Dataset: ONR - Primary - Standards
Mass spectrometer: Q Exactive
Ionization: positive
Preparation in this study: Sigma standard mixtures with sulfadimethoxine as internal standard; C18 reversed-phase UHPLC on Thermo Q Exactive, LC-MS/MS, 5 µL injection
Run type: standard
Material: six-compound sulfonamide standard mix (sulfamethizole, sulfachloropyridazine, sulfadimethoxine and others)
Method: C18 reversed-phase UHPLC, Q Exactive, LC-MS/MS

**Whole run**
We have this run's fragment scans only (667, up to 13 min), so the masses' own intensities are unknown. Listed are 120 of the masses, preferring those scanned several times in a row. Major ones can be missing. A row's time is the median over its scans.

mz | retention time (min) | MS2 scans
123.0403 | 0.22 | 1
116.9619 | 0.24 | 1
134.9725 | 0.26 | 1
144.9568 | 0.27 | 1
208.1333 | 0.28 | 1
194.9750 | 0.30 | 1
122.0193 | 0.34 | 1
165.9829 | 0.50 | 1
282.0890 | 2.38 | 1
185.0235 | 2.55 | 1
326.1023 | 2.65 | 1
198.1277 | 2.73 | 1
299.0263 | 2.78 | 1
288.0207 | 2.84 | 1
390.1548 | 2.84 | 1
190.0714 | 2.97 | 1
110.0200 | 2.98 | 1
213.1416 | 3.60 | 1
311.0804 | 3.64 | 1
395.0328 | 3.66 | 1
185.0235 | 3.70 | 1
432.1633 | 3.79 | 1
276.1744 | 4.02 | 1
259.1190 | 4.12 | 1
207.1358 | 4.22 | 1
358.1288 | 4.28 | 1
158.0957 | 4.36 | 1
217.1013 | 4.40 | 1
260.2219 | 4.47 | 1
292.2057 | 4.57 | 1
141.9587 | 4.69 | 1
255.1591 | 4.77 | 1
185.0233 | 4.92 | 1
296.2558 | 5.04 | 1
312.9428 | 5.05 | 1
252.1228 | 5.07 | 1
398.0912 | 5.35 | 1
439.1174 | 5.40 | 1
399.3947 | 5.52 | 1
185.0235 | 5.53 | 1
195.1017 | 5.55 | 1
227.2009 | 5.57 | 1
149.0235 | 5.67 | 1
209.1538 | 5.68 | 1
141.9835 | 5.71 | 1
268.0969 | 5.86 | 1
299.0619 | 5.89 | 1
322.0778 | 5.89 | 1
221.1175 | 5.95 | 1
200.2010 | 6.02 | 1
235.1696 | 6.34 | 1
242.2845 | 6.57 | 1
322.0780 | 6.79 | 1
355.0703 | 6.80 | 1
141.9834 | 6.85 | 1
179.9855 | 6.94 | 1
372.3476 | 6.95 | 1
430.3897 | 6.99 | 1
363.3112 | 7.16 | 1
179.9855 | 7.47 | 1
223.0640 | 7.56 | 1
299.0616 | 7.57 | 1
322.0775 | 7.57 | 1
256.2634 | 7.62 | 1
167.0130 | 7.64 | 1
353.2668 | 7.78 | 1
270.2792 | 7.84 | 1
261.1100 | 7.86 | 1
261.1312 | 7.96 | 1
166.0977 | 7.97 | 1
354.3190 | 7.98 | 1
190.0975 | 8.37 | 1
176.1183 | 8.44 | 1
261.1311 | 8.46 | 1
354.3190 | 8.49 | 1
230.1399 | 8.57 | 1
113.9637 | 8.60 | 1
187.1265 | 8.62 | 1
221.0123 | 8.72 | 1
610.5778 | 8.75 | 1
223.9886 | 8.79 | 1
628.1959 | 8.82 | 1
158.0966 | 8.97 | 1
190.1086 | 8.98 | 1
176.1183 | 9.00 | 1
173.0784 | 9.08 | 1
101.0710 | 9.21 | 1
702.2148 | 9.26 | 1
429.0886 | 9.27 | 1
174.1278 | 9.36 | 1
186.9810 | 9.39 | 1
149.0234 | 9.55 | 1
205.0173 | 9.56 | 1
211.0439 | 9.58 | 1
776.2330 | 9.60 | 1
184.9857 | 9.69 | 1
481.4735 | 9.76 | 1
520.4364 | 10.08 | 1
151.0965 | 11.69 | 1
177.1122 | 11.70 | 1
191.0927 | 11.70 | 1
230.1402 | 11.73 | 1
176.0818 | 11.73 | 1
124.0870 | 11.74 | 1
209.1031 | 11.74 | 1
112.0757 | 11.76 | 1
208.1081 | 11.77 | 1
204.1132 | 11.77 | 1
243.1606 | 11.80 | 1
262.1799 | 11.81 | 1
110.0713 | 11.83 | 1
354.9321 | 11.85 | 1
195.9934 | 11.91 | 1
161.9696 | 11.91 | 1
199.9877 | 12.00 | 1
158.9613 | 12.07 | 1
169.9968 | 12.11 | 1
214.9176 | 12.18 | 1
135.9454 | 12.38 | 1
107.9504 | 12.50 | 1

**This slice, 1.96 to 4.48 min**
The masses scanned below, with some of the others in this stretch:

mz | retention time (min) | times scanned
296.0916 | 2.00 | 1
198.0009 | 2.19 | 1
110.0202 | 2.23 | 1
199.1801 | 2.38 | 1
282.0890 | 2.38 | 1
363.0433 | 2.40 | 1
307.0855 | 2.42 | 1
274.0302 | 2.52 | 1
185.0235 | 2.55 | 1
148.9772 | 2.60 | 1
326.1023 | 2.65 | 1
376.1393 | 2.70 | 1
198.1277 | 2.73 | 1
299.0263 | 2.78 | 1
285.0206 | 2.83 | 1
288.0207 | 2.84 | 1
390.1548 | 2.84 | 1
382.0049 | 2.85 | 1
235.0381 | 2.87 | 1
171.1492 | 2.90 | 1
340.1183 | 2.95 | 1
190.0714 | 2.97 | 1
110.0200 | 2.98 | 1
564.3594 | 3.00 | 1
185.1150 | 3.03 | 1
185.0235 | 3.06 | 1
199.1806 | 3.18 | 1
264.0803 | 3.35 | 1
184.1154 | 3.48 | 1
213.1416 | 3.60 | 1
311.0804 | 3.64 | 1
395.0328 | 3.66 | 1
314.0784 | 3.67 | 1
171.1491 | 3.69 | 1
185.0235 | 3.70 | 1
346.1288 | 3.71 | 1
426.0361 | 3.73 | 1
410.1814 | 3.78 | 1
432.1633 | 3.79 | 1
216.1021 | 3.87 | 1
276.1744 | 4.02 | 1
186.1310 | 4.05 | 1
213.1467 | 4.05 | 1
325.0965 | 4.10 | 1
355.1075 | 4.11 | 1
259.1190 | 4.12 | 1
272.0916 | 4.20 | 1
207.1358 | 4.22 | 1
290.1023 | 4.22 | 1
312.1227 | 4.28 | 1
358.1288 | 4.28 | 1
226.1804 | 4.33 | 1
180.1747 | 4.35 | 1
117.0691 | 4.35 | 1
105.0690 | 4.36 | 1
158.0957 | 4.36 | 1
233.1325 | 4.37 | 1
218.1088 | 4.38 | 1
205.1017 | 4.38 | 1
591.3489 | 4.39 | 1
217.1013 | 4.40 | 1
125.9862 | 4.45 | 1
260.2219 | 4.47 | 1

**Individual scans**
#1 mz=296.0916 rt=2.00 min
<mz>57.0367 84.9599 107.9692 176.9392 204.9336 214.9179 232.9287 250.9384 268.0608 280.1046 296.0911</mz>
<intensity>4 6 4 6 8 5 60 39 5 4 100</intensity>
Likely inorganic or metal-containing ion. Estimated probability 0.80.

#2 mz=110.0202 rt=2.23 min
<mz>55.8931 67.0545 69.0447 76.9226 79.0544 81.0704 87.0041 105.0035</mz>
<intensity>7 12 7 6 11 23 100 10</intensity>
Not annotated.

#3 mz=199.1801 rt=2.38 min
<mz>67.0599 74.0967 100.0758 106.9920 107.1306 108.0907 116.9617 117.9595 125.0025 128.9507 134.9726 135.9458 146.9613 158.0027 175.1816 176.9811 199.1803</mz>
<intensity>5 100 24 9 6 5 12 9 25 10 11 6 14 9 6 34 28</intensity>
Tentative composition C11H23N2O+. Estimated probability 0.57.
Possible structures for C11H22N2O [M+H]+ (probability):
- 3-cyclohexyl-1,1-diethylurea, CCN(CC)C(=O)NC1CCCCC1 (0.20)
- something else (0.80)

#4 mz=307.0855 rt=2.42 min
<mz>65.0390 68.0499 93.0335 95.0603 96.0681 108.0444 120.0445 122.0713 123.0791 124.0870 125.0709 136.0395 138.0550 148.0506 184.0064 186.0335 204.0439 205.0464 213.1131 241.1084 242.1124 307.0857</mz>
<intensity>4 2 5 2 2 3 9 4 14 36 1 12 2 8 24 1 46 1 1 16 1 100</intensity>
Likely Cc1cc(C)nc(NS(=O)(=O)c2ccc(NC=O)cc2)n1 (C13H14N4O3S, [M+H]+). Estimated probability 0.73. Class: Benzene and substituted derivatives.
Possible structures for C13H14N4O3S [M+H]+ (probability):
- Cc1cc(C)nc(NS(=O)(=O)c2ccc(NC=O)cc2)n1 (0.73)
- something else (0.27)

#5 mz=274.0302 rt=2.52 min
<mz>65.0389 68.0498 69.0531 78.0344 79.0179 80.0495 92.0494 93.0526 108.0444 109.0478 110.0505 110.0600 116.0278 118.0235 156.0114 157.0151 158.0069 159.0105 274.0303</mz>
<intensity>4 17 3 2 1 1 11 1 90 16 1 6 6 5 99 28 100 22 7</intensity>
No annotation.

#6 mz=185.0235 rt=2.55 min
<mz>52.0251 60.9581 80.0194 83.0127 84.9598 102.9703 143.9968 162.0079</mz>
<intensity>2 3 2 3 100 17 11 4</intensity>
Likely inorganic or metal-containing ion. Estimated probability 0.80.

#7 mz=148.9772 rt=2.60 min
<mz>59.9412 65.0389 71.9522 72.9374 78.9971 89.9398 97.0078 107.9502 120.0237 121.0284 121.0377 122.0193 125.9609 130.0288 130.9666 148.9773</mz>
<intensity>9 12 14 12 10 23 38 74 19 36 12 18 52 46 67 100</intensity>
Likely inorganic or metal-containing ion. Estimated probability 0.80.

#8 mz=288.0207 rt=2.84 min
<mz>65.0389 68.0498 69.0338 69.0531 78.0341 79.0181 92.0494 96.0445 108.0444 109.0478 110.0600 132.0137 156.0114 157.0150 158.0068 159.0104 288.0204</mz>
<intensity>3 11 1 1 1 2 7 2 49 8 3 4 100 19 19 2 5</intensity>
Tentatively Cc1onc(NS(=O)(=O)c2ccc(N)cc2)c1Cl (C10H10ClN3O3S, [M+H]+). Estimated probability 0.67.
Possible structures for C10H10ClN3O3S [M+H]+ (probability):
- Cc1onc(NS(=O)(=O)c2ccc(N)cc2)c1Cl (0.67)
- something else (0.33)

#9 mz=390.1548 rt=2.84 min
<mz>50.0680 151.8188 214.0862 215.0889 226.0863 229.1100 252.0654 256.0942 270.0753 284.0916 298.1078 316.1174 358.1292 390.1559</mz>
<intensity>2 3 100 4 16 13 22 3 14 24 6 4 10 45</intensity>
Ion C20H24NO7+, likely [M+H]+ of C20H23NO7; structure open. Estimated probability 0.75.

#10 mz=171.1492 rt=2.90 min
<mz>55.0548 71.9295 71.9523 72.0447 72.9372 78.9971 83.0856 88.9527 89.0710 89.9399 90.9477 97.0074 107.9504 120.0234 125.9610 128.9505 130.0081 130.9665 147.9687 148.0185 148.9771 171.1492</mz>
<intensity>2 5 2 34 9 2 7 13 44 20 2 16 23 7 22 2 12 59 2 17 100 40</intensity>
Tentative composition C9H19N2O+. Some main peaks are unassigned, so the spectrum may be mixed.

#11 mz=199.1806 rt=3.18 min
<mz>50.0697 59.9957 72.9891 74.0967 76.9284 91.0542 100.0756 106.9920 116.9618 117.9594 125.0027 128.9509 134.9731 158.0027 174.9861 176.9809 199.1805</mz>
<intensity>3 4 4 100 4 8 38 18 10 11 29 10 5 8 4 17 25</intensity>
Tentative composition C11H23N2O+. Estimated probability 0.57.
Possible structures for C11H22N2O [M+H]+ (probability):
- 3-cyclohexyl-1,1-diethylurea, CCN(CC)C(=O)NC1CCCCC1 (0.20)
- something else (0.80)

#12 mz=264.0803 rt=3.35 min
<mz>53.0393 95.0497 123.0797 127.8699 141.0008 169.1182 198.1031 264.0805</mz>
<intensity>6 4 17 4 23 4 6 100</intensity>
Likely N-(4,6-dimethylpyrimidin-2-yl)benzenesulfonamide, Cc1cc(C)nc(NS(=O)(=O)c2ccccc2)n1 (C12H13N3O2S, [M+H]+). Estimated probability 0.75. Class: Benzene and substituted derivatives.
Possible structures for C12H13N3O2S [M+H]+ (probability):
- N-(4,6-dimethylpyrimidin-2-yl)benzenesulfonamide, Cc1cc(C)nc(NS(=O)(=O)c2ccccc2)n1 (0.75)
- something else (0.25)

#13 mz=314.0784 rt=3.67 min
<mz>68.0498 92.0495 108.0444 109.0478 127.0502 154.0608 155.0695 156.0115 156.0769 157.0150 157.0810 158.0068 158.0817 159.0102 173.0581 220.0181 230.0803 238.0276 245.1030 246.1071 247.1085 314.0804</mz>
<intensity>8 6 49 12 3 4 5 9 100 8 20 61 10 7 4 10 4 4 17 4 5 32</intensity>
Unassigned.

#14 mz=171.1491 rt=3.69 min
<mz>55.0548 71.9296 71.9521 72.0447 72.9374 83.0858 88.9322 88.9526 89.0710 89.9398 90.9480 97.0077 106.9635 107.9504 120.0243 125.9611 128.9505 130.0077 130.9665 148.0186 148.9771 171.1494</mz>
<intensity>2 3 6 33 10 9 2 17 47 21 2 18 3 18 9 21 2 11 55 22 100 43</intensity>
Tentative composition C9H19N2O+. Some main peaks are unassigned, so the spectrum may be mixed.

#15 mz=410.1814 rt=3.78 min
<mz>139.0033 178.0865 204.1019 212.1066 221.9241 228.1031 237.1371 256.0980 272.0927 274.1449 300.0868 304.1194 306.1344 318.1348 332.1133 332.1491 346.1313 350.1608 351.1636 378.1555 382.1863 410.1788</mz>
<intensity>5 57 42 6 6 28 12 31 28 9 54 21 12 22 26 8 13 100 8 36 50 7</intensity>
Ion C20H28NO8+, likely [M+H]+ of C20H27NO8; structure open. Estimated probability 0.82.

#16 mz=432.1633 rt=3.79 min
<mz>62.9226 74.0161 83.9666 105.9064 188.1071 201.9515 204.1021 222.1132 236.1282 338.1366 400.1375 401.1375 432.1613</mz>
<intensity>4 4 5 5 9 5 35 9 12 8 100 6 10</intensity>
Comes out with scan 15, and together they fit one molecule, C20H27NO8, as [M+H]+ there and [M+Na]+ here. The ion is then C20H27NNaO8+.

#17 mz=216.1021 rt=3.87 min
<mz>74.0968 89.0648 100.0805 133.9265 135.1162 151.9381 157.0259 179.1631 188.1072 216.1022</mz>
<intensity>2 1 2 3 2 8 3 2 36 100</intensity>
Ion C13H14NO2+, likely [M+H]+ of C13H13NO2; structure open. Estimated probability 0.73.

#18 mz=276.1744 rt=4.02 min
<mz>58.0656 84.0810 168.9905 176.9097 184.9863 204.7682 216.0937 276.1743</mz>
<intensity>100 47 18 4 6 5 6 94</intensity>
Tentatively cyclobenzaprine, CN(C)CCC=C1c2ccccc2C=Cc2ccccc21 (C20H21N, [M+H]+). Estimated probability 0.53. Class: Dibenzocycloheptenes.
Possible structures (probability):
- cyclobenzaprine, CN(C)CCC=C1c2ccccc2C=Cc2ccccc21 as [M+H]+ (0.53)
- E-10-Hydroxyamitriptyline, CN(C)CCC=C1c2ccccc2CC(O)c2ccccc21 as [M+H-H2O]+ (0.12)
- something else (0.35)

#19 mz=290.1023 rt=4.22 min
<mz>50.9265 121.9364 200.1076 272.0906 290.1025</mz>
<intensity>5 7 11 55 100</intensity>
Tentative composition C15H16NO5+. This ion alone may not settle the call. Estimated probability 0.90.

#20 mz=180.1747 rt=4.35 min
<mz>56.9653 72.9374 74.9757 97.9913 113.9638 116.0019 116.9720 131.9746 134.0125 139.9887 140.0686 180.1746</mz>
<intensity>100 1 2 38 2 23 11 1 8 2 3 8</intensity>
Tentative composition C12H22N+. This ion alone may not settle the call. Some main peaks are unassigned, so the spectrum may be mixed.

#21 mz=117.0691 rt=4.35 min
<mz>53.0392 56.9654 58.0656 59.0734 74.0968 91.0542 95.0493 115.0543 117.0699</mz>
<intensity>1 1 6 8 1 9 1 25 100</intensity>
Ion formula C9H9+; adduct and structure open.

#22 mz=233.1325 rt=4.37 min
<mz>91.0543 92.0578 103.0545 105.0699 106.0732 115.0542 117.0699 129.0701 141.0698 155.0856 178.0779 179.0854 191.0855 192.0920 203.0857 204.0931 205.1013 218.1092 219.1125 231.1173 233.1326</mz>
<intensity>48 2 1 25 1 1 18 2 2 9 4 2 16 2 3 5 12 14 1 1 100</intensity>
Ion formula C18H17+; adduct and structure open. Estimated probability 1.00.

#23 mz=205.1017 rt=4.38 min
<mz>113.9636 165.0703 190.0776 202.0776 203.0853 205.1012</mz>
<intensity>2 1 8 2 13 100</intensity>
Ion formula C16H13+; adduct and structure open.

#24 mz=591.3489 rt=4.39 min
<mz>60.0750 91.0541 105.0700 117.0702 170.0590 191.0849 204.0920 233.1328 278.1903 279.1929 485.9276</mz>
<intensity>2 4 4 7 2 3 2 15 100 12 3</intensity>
Ranked ion formulas (unconfirmed): C28H51N2O11+, score 0.25.

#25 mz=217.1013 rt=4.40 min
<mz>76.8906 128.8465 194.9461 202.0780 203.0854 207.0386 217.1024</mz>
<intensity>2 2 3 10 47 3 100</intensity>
Ion formula C17H13+; adduct and structure open. Estimated probability 0.96.

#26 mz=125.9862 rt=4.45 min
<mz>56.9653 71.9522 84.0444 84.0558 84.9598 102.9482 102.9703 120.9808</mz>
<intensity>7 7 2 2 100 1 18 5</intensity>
Probably not a sample metabolite as such: calcium adduct ion, CaC3H4NO2+. Estimated probability 0.65.

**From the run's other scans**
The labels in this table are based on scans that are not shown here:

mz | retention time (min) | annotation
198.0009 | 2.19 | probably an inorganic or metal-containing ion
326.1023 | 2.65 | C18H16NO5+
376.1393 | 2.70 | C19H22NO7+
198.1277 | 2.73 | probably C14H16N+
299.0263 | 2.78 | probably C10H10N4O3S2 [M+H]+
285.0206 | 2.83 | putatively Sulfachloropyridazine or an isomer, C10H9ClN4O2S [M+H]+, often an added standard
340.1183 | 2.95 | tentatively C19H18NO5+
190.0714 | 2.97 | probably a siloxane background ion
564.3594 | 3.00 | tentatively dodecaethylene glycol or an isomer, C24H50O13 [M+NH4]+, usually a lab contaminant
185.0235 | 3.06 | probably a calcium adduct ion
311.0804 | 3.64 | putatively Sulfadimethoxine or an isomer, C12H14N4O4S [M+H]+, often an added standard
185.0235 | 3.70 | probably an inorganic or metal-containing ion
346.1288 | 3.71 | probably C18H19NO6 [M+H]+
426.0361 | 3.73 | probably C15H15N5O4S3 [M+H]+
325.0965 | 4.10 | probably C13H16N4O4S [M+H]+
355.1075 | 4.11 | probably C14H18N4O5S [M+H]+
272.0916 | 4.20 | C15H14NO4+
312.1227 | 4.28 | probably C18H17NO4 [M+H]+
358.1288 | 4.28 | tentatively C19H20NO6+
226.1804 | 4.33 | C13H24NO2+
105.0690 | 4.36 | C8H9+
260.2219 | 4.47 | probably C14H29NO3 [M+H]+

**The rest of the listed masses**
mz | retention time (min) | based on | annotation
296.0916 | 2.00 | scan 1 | probably an inorganic or metal-containing ion
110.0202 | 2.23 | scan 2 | unlabelled
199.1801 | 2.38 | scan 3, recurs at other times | tentatively C11H23N2O+ (perhaps background, or a peak's tail)
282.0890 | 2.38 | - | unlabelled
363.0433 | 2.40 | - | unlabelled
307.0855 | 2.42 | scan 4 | likely Cc1cc(C)nc(NS(=O)(=O)c2ccc(NC=O)cc2)n1, C13H14N4O3S [M+H]+
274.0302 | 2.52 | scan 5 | unlabelled
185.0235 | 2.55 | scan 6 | probably an inorganic or metal-containing ion
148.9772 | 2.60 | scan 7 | probably an inorganic or metal-containing ion
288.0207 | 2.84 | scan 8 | tentatively Cc1onc(NS(=O)(=O)c2ccc(N)cc2)c1Cl, C10H10ClN3O3S [M+H]+, often an added standard
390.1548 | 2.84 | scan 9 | probably C20H23NO7 [M+H]+
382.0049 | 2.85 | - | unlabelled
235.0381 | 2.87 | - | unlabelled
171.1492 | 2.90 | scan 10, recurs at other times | tentatively C9H19N2O+ (the spectrum may be mixed) (perhaps background, or a peak's tail)
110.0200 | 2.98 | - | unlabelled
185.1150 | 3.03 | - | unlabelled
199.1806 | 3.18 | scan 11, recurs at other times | tentatively C11H23N2O+ (perhaps background, or a peak's tail)
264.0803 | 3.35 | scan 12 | likely N-(4,6-dimethylpyrimidin-2-yl)benzenesulfonamide, C12H13N3O2S [M+H]+, often an added standard
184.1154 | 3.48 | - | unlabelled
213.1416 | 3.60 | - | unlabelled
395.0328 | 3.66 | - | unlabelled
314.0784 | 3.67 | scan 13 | unlabelled
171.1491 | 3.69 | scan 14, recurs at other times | tentatively C9H19N2O+ (the spectrum may be mixed) (perhaps background, or a peak's tail)
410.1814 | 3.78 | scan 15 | probably C20H27NO8 [M+H]+
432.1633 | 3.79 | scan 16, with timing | probably [M+Na]+ of the molecule that gives 410.1814 (C20H27NO8)
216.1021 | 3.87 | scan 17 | probably C13H13NO2 [M+H]+
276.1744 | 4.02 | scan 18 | tentatively cyclobenzaprine, C20H21N [M+H]+
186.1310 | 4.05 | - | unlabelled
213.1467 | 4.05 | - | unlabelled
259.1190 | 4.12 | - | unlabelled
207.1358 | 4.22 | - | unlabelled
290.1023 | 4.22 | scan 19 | tentatively C15H16NO5+
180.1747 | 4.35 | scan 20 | tentatively C12H22N+ (the spectrum may be mixed)
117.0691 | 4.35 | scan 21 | probably C9H9+
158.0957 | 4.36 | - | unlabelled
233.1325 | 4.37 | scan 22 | C18H17+
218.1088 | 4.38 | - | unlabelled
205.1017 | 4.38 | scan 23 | probably C16H13+
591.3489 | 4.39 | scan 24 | unlabelled
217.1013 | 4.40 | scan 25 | C17H13+
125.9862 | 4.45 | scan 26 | probably a calcium adduct ion

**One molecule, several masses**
- At 3.78 min, 2 masses probably come from one molecule, C20H27NO8: 410.1814 [M+H]+ and 432.1633 [M+Na]+.